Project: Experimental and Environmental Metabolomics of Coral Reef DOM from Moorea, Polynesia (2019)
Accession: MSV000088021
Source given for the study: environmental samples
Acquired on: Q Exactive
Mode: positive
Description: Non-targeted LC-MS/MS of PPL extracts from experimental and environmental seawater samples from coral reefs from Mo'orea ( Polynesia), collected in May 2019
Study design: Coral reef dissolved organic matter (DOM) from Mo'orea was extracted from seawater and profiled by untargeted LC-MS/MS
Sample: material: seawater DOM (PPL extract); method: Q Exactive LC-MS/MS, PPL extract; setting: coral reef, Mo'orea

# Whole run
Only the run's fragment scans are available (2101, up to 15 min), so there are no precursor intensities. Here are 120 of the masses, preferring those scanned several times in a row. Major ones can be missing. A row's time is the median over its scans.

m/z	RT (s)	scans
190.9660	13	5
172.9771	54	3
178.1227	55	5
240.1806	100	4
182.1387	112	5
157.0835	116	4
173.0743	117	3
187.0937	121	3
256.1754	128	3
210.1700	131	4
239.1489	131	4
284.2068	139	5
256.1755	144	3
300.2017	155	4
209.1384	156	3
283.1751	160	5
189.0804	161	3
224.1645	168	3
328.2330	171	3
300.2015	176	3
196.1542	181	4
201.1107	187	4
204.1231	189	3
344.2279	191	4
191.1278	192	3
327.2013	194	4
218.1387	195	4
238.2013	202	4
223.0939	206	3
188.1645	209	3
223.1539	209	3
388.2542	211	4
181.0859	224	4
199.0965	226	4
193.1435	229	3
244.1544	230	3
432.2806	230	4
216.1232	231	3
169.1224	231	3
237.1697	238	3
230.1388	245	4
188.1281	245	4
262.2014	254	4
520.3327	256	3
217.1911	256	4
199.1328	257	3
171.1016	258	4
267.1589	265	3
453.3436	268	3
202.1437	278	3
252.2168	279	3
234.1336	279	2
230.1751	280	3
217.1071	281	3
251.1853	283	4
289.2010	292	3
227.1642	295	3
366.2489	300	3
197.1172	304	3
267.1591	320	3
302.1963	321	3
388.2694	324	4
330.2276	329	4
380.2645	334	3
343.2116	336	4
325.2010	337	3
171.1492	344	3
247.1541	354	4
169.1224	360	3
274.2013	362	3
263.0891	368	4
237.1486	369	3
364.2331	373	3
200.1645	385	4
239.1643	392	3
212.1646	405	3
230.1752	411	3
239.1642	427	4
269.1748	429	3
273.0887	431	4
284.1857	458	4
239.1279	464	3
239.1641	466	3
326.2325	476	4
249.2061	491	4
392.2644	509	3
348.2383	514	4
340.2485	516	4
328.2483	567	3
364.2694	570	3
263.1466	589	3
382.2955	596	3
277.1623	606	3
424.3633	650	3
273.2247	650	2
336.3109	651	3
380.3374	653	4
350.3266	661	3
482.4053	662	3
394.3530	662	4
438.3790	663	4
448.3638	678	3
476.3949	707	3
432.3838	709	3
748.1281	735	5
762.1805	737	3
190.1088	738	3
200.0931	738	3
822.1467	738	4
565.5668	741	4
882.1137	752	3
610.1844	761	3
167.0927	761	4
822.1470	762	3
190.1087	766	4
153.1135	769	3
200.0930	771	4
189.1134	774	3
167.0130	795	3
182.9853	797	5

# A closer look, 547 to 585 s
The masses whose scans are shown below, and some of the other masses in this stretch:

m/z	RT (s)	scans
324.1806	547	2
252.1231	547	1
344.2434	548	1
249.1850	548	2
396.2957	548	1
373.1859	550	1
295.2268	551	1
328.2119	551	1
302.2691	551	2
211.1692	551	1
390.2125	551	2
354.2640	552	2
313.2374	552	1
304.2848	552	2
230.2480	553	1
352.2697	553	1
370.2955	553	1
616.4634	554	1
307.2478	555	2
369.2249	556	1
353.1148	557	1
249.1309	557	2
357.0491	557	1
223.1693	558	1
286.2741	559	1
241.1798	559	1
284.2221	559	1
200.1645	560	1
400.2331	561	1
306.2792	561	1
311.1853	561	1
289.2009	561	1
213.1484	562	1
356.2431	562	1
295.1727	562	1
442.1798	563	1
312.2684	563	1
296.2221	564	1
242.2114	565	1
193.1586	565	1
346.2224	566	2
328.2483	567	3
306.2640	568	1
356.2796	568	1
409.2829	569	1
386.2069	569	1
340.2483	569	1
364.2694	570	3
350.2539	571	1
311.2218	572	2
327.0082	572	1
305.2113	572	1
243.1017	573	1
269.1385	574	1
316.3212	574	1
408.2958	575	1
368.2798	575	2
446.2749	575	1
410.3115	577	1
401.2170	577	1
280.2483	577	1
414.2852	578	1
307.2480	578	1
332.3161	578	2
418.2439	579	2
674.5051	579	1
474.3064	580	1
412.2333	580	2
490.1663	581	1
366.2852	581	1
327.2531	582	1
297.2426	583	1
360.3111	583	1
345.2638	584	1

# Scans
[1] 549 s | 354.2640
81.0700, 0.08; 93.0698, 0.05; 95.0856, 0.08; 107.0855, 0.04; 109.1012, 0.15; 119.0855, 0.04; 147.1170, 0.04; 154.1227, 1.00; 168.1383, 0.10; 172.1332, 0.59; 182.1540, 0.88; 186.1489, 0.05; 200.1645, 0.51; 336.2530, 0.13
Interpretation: The ion is C20H36NO4+.
Peak formulas, by exact mass:
  81.0700: C6H9+
  93.0698: C7H9+
  95.0856: C7H11+
  107.0855: C8H11+
  109.1012: C8H13+
  119.0855: C9H11+
  147.1170: C11H15+
  154.1227: C9H16NO+
  168.1383: C10H18NO+
  172.1332: C9H18NO2+
  182.1540: C11H20NO+
  186.1489: C10H20NO2+
  200.1645: C11H22NO2+
  336.2530: C20H34NO3+ loss of H2O

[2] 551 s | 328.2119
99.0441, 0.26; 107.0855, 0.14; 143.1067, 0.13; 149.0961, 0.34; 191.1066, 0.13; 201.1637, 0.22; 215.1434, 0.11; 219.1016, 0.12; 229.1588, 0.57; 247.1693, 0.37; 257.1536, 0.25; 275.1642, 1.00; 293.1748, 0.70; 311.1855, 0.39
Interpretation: Ion C17H30NO5+, likely [M+NH4]+ of C17H26O5; structure open.
Peak formulas, by exact mass:
  99.0441: C5H7O2+
  107.0855: C8H11+
  143.1067: C8H15O2+
  149.0961: C10H13O+
  201.1637: C15H21+
  215.1434: C15H19O+
  229.1588: C16H21O+
  247.1693: C16H23O2+
  257.1536: C17H21O2+
  275.1642: C17H23O3+ loss of 2 H2O + NH3
  293.1748: C17H25O4+ loss of H2O + NH3
  311.1855: C17H27O5+ loss of NH3

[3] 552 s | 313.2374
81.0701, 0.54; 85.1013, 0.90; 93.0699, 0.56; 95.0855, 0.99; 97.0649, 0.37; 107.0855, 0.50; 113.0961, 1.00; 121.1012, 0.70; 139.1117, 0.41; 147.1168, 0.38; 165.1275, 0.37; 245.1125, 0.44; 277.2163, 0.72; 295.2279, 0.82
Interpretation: The ion is C18H33O4+.
Peak formulas, by exact mass:
  81.0701: C6H9+
  85.1013: C6H13+
  93.0699: C7H9+
  95.0855: C7H11+
  97.0649: C6H9O+
  107.0855: C8H11+
  113.0961: C7H13O+
  139.1117: C9H15O+
  147.1168: C11H15+
  165.1275: C11H17O+
  277.2163: C18H29O2+ loss of 2 H2O

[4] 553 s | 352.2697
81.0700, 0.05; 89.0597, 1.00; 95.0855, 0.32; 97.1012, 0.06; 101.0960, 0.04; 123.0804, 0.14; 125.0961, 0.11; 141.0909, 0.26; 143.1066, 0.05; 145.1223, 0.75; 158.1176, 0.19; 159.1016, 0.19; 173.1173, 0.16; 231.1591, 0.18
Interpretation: Ion C17H38NO6+, likely [M+NH4]+ of C17H34O6; structure open.
Peak formulas, by exact mass:
  81.0700: C6H9+
  89.0597: C4H9O2+
  95.0855: C7H11+
  97.1012: C7H13+
  123.0804: C8H11O+
  125.0961: C8H13O+
  141.0909: C8H13O2+
  143.1066: C8H15O2+
  145.1223: C8H17O2+
  158.1176: C8H16NO2+
  159.1016: C8H15O3+
  173.1173: C9H17O3+

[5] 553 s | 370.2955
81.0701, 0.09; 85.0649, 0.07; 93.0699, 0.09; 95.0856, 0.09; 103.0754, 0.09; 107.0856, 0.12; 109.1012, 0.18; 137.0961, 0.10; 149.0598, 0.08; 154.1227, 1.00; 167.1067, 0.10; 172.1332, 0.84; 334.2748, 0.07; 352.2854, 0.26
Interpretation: The ion is C21H40NO4+. Class: Carboxylic acids and derivatives.
Peak formulas, by exact mass:
  81.0701: C6H9+
  85.0649: C5H9O+
  93.0699: C7H9+
  95.0856: C7H11+
  103.0754: C5H11O2+
  107.0856: C8H11+
  109.1012: C8H13+
  137.0961: C9H13O+
  149.0598: C9H9O2+
  154.1227: C9H16NO+
  167.1067: C10H15O2+
  172.1332: C9H18NO2+
  334.2748: C21H36NO2+ loss of 2 H2O
  352.2854: C21H38NO3+ loss of H2O

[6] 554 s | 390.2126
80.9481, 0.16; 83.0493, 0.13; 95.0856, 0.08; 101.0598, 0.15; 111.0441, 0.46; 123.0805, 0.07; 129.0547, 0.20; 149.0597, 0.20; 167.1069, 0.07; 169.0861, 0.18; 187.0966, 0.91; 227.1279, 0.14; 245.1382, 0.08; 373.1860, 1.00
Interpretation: The ion is C18H32NO8+.
Peak formulas, by exact mass:
  83.0493: C5H7O+
  95.0856: C7H11+
  101.0598: C5H9O2+
  111.0441: C6H7O2+
  123.0805: C8H11O+
  129.0547: C6H9O3+
  149.0597: C9H9O2+
  167.1069: C10H15O2+
  169.0861: C9H13O3+
  187.0966: C9H15O4+
  227.1279: C12H19O4+
  245.1382: C12H21O5+
  373.1860: C18H29O8+ loss of NH3

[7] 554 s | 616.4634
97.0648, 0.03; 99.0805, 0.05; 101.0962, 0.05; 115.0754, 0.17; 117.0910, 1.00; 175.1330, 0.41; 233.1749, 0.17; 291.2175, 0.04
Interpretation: [M+NH4]+ of C30H62O11: PPG (10), CC(O)COC(C)COC(C)COC(C)COC(C)COC(C)COC(C)COC(C)COC(C)COC(C)CO, or an isomer much like it. Class: Organooxygen compounds.
Peak formulas, by exact mass:
  99.0805: C6H11O+
  101.0962: C6H13O+
  115.0754: C6H11O2+
  117.0910: C6H13O2+
  175.1330: C9H19O3+
  233.1749: C12H25O4+
Candidates for C30H62O11 [M+NH4]+, with the chance of each:
  PPG (10), CC(O)COC(C)COC(C)COC(C)COC(C)COC(C)COC(C)COC(C)COC(C)COC(C)CO (48%)
  CC(O)COC(C)COC(C)COC(C)COC(C)COCC(C)OCC(C)OCC(C)OCC(C)OCC(C)O (10%)
  not listed (42%)

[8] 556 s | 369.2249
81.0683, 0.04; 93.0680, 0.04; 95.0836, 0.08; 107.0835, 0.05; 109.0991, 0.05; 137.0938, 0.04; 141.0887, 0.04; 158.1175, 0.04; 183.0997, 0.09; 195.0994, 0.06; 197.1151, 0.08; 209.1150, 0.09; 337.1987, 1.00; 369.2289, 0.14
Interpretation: Ion C18H34NaO6+, likely [M+Na]+ of C18H34O6; structure open.
Peak formulas, by exact mass:
  141.0887: C6H14NaO2+
  183.0997: C8H16NaO3+
  195.0994: C9H16NaO3+
  197.1151: C9H18NaO3+
  209.1150: C10H18NaO3+
  337.1987: C17H30NaO5+ loss of CH4O
  369.2289: C18H34NaO6+ (precursor)

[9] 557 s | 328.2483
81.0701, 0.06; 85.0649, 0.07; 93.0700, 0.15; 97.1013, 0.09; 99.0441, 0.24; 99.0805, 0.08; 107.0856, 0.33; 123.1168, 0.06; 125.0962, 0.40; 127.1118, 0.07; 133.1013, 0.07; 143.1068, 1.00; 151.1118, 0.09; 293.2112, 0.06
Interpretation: Ion C18H34NO4+, likely [M+NH4]+ of C18H30O4; structure open.
Peak formulas, by exact mass:
  81.0701: C6H9+
  85.0649: C5H9O+
  93.0700: C7H9+
  97.1013: C7H13+
  99.0441: C5H7O2+
  99.0805: C6H11O+
  107.0856: C8H11+
  123.1168: C9H15+
  125.0962: C8H13O+
  127.1118: C8H15O+
  133.1013: C10H13+
  143.1068: C8H15O2+
  151.1118: C10H15O+
  293.2112: C18H29O3+ loss of H2O + NH3

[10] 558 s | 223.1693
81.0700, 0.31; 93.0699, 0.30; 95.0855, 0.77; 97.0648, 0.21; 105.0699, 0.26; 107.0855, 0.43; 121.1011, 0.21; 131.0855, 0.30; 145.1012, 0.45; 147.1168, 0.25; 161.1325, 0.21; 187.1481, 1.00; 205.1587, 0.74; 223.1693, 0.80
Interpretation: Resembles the [M+H-H2O]+ spectrum of 5-hydroxyculmorin (CC1(C)C(O)CCC2(C)C3C(O)CC2(C)C(O)C31, m/z 237.1849); the precursor differs by -CH2. Ion formula C14H23O2+.
Peak formulas, by exact mass:
  81.0700: C6H9+
  93.0699: C7H9+
  95.0855: C7H11+
  97.0648: C6H9O+
  105.0699: C8H9+
  107.0855: C8H11+
  145.1012: C11H13+
  147.1168: C11H15+ loss of C3H8O2
  161.1325: C12H17+ loss of C2H6O2
  187.1481: C14H19+ loss of 2 H2O
  205.1587: C14H21O+ loss of H2O
  223.1693: C14H23O2+ (precursor)

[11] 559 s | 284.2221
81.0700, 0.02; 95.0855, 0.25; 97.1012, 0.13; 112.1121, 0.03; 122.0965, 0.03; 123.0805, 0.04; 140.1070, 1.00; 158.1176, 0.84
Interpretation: The ion is C16H30NO3+.
Peak formulas, by exact mass:
  95.0855: C7H11+
  97.1012: C7H13+
  123.0805: C8H11O+
  140.1070: C8H14NO+
  158.1176: C8H16NO2+

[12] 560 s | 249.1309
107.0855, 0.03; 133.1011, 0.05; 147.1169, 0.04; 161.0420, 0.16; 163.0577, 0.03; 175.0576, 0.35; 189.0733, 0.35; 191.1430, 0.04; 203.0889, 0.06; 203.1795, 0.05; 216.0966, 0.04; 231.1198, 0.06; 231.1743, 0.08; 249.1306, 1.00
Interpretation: The ion is C15H21OS+.
Peak formulas, by exact mass:
  107.0855: C8H11+
  133.1011: C10H13+
  147.1169: C11H15+
  161.0420: C10H9S+ loss of C5H12O
  163.0577: C10H11S+ loss of C5H10O
  175.0576: C11H11S+ loss of C4H10O
  189.0733: C12H13S+ loss of C3H8O
  191.1430: C13H19O+ loss of C2H2S
  203.0889: C13H15S+ loss of C2H6O
  216.0966: C14H16S+•
  231.1198: C15H19S+ loss of H2O
  249.1306: C15H21OS+ (precursor)

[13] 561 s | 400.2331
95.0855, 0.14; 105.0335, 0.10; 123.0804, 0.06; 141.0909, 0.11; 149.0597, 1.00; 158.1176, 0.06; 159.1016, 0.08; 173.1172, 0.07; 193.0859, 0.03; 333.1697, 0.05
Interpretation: The ion is C20H34NO7+.
Peak formulas, by exact mass:
  95.0855: C7H11+
  105.0335: C7H5O+
  123.0804: C8H11O+
  141.0909: C8H13O2+
  149.0597: C9H9O2+
  158.1176: C8H16NO2+
  159.1016: C8H15O3+
  173.1172: C9H17O3+
  333.1697: C19H25O5+

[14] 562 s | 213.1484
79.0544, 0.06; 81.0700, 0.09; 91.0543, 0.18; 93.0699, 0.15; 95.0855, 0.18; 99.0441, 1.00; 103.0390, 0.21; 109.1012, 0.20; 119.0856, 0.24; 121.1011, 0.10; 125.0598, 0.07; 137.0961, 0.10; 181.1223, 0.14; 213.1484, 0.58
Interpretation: The ion is C12H21O3+.
Peak formulas, by exact mass:
  79.0544: C6H7+
  81.0700: C6H9+
  91.0543: C7H7+
  93.0699: C7H9+
  95.0855: C7H11+
  99.0441: C5H7O2+
  103.0390: C4H7O3+
  109.1012: C8H13+
  119.0856: C9H11+
  125.0598: C7H9O2+ loss of C5H12O
  137.0961: C9H13O+ loss of C3H8O2
  181.1223: C11H17O2+ loss of CH4O
  213.1484: C12H21O3+ (precursor)

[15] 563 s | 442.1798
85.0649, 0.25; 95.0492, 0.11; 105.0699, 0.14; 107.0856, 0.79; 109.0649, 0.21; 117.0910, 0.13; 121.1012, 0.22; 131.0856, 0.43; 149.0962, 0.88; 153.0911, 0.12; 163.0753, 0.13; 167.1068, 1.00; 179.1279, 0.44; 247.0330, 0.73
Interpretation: Small ions: 167.1068 C10H15O2+, 153.0911 C9H13O2+, 149.0962 C10H13O+, 131.0856 C10H11+, 117.0910 C6H13O2+, 109.0649 C7H9O+, 107.0856 C8H11+, 105.0699 C8H9+, 95.0492 C6H7O+, 85.0649 C5H9O+.

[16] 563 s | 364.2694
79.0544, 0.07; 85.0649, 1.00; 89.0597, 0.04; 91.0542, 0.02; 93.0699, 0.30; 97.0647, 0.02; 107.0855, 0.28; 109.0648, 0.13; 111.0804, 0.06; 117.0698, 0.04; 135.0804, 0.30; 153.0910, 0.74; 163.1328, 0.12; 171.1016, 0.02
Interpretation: Ion C18H38NO6+, likely [M+NH4]+ of C18H34O6; structure open.
Peak formulas, by exact mass:
  79.0544: C6H7+
  85.0649: C5H9O+
  93.0699: C7H9+
  107.0855: C8H11+
  109.0648: C7H9O+
  111.0804: C7H11O+
  117.0698: C9H9+
  135.0804: C9H11O+
  153.0910: C9H13O2+
  163.1328: C8H19O3+

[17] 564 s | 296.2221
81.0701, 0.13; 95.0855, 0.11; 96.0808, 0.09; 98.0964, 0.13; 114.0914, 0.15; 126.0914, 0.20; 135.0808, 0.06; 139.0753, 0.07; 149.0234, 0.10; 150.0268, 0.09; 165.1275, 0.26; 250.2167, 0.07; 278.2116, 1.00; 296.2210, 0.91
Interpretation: The ion is C17H30NO3+.
Peak formulas, by exact mass:
  81.0701: C6H9+
  95.0855: C7H11+
  96.0808: C6H10N+
  98.0964: C6H12N+
  114.0914: C6H12NO+
  126.0914: C7H12NO+
  135.0808: C9H11O+
  139.0753: C8H11O2+
  165.1275: C11H17O+
  250.2167: C16H28NO+ loss of CH2O2
  278.2116: C17H28NO2+ loss of H2O
  296.2210: C17H30NO3+ (precursor)

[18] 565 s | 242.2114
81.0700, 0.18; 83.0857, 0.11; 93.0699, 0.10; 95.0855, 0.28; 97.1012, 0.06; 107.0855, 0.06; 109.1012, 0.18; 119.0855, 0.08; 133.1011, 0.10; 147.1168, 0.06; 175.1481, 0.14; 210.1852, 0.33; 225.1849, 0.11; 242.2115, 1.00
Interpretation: The ion is C14H28NO2+.
Peak formulas, by exact mass:
  81.0700: C6H9+
  83.0857: C6H11+
  93.0699: C7H9+
  95.0855: C7H11+
  97.1012: C7H13+
  107.0855: C8H11+
  109.1012: C8H13+
  119.0855: C9H11+
  133.1011: C10H13+
  147.1168: C11H15+
  175.1481: C13H19+
  210.1852: C13H24NO+ loss of CH4O
  225.1849: C14H25O2+ loss of NH3
  242.2115: C14H28NO2+ (precursor)

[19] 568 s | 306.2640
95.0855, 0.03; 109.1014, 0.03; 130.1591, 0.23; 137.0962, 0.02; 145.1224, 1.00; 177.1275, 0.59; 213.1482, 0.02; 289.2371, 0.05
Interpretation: Ion formula probably C16H36NO4+. This scan alone may not settle the call.
Peak formulas, by exact mass:
  145.1224: C8H17O2+
  289.2371: C16H33O4+ loss of NH3

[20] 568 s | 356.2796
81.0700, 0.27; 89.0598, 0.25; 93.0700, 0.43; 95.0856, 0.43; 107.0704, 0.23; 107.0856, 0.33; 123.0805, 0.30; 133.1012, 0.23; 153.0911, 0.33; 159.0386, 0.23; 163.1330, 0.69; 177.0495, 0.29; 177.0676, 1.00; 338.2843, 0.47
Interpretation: Ion C20H38NO4+, likely [M+NH4]+ of C20H34O4; structure open.
Peak formulas, by exact mass:
  81.0700: C6H9+
  93.0700: C7H9+
  95.0856: C7H11+
  107.0704: C4H11O3+
  107.0856: C8H11+
  123.0805: C8H11O+
  133.1012: C10H13+
  153.0911: C9H13O2+
  163.1330: C8H19O3+

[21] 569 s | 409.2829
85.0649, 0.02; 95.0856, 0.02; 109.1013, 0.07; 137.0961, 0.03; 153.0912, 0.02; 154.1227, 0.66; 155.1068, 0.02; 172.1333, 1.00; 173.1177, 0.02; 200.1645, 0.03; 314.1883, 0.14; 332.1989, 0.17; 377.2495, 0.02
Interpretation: Small ions: 172.1333 C9H18NO2+, 154.1227 C9H16NO+, 109.1013 C8H13+.

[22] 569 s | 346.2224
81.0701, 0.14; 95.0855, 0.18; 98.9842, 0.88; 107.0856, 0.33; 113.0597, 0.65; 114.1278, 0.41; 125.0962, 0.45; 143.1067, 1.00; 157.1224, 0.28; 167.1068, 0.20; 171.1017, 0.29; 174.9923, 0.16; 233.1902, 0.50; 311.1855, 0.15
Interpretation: The ion is C17H32NO6+. This scan alone may not settle the call.
Peak formulas, by exact mass:
  81.0701: C6H9+
  95.0855: C7H11+
  107.0856: C8H11+
  113.0597: C6H9O2+
  125.0962: C8H13O+
  143.1067: C8H15O2+
  157.1224: C9H17O2+
  167.1068: C10H15O2+
  171.1017: C9H15O3+
  233.1902: C16H25O+
  311.1855: C17H27O5+ loss of H2O + NH3

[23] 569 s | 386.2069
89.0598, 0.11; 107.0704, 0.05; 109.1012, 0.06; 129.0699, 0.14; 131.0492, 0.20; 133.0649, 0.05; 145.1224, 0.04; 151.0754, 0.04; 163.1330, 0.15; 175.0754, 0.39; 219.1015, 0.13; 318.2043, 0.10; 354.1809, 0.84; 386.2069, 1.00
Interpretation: Losses from the precursor: CH4O to 354.1809. Small ions: 163.1330 C8H19O3+, 145.1224 C8H17O2+, 129.0699 C10H9+, 109.1012 C8H13+, 107.0704 C4H11O3+, 89.0598 C4H9O2+.

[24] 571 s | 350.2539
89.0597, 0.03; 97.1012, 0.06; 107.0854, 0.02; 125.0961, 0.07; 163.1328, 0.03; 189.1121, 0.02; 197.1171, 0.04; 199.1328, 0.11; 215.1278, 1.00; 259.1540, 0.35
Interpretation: The ion is C17H36NO6+. Some main peaks are unassigned, so the spectrum may be mixed.

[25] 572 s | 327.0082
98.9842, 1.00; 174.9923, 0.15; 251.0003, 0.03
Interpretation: Ion formula probably C9H19Cl3O4P+.
Candidates for C9H18Cl3O4P [M+H]+, with the chance of each:
  Tris(2-chloropropyl) phosphate, CC(Cl)COP(=O)(OCC(C)Cl)OCC(C)Cl (39%)
  Tris(1-chloro-2-propyl)phosphate, CC(CCl)OP(=O)(OC(C)CCl)OC(C)CCl (17%)
  bis(1-chloropropan-2-yl) 2-chloropropyl phosphate, CC(Cl)COP(=O)(OC(C)CCl)OC(C)CCl (6%)
  1-chloropropan-2-yl bis(2-chloropropyl) phosphate, CC(Cl)COP(=O)(OCC(C)Cl)OC(C)CCl (4%)
  Tris(3-chloropropyl) phosphate, O=P(OCCCCl)(OCCCCl)OCCCCl (4%)
  not listed (30%)

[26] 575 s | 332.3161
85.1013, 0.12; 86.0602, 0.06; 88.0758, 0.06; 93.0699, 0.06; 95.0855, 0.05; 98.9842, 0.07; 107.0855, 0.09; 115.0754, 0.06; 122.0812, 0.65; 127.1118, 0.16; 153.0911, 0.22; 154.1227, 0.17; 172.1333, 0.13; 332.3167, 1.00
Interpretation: Ion formula probably C19H42NO3+.
Peak formulas, by exact mass:
  85.1013: C6H13+
  86.0602: C4H8NO+
  88.0758: C4H10NO+
  93.0699: C7H9+
  95.0855: C7H11+
  107.0855: C8H11+
  115.0754: C6H11O2+
  122.0812: C4H12NO3+
  127.1118: C8H15O+
  154.1227: C9H16NO+
  172.1333: C9H18NO2+
  332.3167: C19H42NO3+ (precursor)

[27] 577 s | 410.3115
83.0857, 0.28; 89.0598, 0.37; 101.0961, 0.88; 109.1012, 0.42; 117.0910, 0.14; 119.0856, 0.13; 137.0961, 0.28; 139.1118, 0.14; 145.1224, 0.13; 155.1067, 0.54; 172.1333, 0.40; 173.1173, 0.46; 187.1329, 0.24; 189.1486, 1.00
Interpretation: Ion formula probably C20H44NO7+.
Peak formulas, by exact mass:
  83.0857: C6H11+
  89.0598: C4H9O2+
  101.0961: C6H13O+
  109.1012: C8H13+
  117.0910: C6H13O2+
  119.0856: C9H11+
  137.0961: C9H13O+
  139.1118: C9H15O+
  145.1224: C8H17O2+
  155.1067: C9H15O2+
  172.1333: C9H18NO2+
  173.1173: C9H17O3+
  187.1329: C10H19O3+
  189.1486: C10H21O3+

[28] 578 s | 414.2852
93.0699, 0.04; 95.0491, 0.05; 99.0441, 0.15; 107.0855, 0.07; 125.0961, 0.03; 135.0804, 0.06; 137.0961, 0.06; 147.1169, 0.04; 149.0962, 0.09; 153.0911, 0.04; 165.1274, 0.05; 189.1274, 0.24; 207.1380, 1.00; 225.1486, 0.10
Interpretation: Ion C22H40NO6+, likely [M+NH4]+ of C22H36O6; structure open.
Peak formulas, by exact mass:
  93.0699: C7H9+
  95.0491: C6H7O+
  99.0441: C5H7O2+
  107.0855: C8H11+
  135.0804: C9H11O+
  137.0961: C9H13O+
  149.0962: C10H13O+
  153.0911: C9H13O2+
  165.1274: C11H17O+
  189.1274: C13H17O+
  207.1380: C13H19O2+
  225.1486: C13H21O3+

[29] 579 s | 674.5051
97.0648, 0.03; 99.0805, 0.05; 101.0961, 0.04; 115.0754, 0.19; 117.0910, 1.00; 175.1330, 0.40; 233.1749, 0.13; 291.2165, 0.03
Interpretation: [M+NH4]+ of C33H68O12, probably PPG (11), CC(O)COC(C)COC(C)COC(C)COC(C)COC(C)COC(C)COC(C)COC(C)COC(C)COC(C)CO. Class: Organooxygen compounds.
Peak formulas, by exact mass:
  99.0805: C6H11O+
  101.0961: C6H13O+
  115.0754: C6H11O2+
  117.0910: C6H13O2+
  175.1330: C9H19O3+
  233.1749: C12H25O4+
Candidates for C33H68O12 [M+NH4]+, with the chance of each:
  PPG (11), CC(O)COC(C)COC(C)COC(C)COC(C)COC(C)COC(C)COC(C)COC(C)COC(C)COC(C)CO (71%)
  not listed (29%)

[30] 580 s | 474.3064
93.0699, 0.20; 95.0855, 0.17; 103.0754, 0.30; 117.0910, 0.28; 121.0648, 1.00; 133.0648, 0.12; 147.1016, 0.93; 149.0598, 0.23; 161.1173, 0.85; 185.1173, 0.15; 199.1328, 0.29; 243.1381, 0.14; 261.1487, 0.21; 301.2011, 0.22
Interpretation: Ion C24H44NO8+, likely [M+NH4]+ of C24H40O8; structure open. This scan alone may not settle the call.
Peak formulas, by exact mass:
  93.0699: C7H9+
  95.0855: C7H11+
  103.0754: C5H11O2+
  117.0910: C6H13O2+
  121.0648: C8H9O+
  133.0648: C9H9O+
  147.1016: C7H15O3+
  149.0598: C9H9O2+
  161.1173: C8H17O3+
  185.1173: C10H17O3+
  199.1328: C11H19O3+
  243.1381: C16H19O2+
  301.2011: C16H29O5+

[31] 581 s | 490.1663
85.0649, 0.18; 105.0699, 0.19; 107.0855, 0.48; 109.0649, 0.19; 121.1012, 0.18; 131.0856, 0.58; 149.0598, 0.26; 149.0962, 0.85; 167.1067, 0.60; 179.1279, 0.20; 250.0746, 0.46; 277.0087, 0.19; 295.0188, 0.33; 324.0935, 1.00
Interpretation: Small ions: 167.1067 C10H15O2+, 149.0962 C10H13O+, 131.0856 C10H11+, 109.0649 C7H9O+, 107.0855 C8H11+, 105.0699 C8H9+, 85.0649 C5H9O+.

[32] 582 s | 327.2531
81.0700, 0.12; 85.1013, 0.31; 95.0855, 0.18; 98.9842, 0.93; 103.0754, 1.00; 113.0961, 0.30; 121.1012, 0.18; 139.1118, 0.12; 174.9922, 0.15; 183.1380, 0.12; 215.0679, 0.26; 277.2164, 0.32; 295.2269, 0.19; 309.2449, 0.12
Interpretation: Ion C19H35O4+, likely [M+H]+ of C19H34O4; structure open. Class: Fatty Acyls.
Peak formulas, by exact mass:
  81.0700: C6H9+
  85.1013: C6H13+
  95.0855: C7H11+
  103.0754: C5H11O2+
  113.0961: C7H13O+
  139.1118: C9H15O+
  183.1380: C11H19O2+
  277.2164: C18H29O2+
  295.2269: C18H31O3+ loss of CH4O

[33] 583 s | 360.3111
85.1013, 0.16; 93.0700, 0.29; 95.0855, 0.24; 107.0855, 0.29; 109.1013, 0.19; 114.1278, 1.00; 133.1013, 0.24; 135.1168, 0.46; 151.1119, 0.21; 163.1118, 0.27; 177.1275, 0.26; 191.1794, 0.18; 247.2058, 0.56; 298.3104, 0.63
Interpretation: Ion formula probably C20H42NO4+. This scan alone may not settle the call.
Peak formulas, by exact mass:
  85.1013: C6H13+
  93.0700: C7H9+
  95.0855: C7H11+
  107.0855: C8H11+
  109.1013: C8H13+
  133.1013: C10H13+
  135.1168: C10H15+
  151.1119: C10H15O+
  163.1118: C11H15O+
  177.1275: C12H17O+
  191.1794: C14H23+
  247.2058: C17H27O+
  298.3104: C19H40NO+ loss of CH2O3

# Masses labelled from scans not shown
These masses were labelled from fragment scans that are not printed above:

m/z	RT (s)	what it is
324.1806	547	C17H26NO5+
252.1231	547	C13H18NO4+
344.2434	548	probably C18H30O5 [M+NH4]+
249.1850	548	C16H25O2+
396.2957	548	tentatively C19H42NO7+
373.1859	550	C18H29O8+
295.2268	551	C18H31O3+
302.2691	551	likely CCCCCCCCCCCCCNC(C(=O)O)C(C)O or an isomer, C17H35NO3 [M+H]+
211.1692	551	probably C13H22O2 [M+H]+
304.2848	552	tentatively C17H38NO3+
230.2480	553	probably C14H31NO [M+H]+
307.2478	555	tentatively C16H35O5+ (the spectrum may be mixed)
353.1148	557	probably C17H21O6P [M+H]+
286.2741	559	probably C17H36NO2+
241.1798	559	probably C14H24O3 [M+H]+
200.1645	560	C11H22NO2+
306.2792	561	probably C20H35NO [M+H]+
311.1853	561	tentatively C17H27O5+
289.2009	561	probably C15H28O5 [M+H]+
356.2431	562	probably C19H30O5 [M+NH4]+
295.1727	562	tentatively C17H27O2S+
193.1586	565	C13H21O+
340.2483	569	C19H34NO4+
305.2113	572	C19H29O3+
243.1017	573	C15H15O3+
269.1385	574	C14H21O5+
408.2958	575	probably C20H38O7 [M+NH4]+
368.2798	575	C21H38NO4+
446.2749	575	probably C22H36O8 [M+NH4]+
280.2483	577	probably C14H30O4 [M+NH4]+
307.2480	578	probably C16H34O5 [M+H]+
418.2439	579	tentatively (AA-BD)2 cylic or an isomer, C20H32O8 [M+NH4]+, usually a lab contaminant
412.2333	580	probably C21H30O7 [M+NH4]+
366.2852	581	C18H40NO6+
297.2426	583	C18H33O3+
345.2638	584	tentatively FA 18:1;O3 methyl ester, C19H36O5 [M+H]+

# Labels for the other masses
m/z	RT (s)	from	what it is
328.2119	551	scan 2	probably C17H26O5 [M+NH4]+
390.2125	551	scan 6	C18H32NO8+
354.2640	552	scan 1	C20H36NO4+
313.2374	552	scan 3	C18H33O4+
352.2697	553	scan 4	probably C17H34O6 [M+NH4]+
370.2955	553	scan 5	C21H40NO4+
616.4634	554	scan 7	PPG (10) or an isomer, C30H62O11 [M+NH4]+, usually a lab contaminant
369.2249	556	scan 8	probably C18H34O6 [M+Na]+
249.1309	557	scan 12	C15H21OS+
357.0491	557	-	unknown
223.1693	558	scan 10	C14H23O2+
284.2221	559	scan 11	C16H30NO3+
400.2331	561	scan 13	C20H34NO7+
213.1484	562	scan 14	C12H21O3+
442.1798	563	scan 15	unknown
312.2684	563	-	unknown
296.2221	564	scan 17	C17H30NO3+
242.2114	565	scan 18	C14H28NO2+
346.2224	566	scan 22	probably C17H32NO6+
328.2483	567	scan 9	probably C18H30O4 [M+NH4]+
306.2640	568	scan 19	tentatively C16H36NO4+
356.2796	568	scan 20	probably C20H34O4 [M+NH4]+
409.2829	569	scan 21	unknown
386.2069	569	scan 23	unknown
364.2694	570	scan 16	probably C18H34O6 [M+NH4]+
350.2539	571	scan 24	probably C17H36NO6+ (the spectrum may be mixed)
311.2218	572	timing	probably [M+H]+ of the molecule that gives 328.2483 (C18H30O4)
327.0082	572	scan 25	tentatively C9H19Cl3O4P+
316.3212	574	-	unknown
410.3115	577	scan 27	tentatively C20H44NO7+
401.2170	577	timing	probably [M+H]+ of the molecule that gives 418.2439 (tentatively (AA-BD)2 cylic or an isomer), usually a lab contaminant
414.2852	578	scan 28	probably C22H36O6 [M+NH4]+
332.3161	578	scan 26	tentatively C19H42NO3+
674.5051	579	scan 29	likely PPG (11), C33H68O12 [M+NH4]+, usually a lab contaminant
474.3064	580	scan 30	probably C24H40O8 [M+NH4]+
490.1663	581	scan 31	unknown
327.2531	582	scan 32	probably C19H34O4 [M+H]+
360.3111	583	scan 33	tentatively C20H42NO4+

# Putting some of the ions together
- At 567 s, 2 masses probably come from one molecule, C18H30O4: 328.2483 [M+NH4]+ and 311.2218 [M+H]+.
- At 579 s, 2 masses probably come from one molecule, tentatively (AA-BD)2 cylic or an isomer (C20H32O8), usually a lab contaminant: 418.2439 [M+NH4]+ and 401.2170 [M+H]+.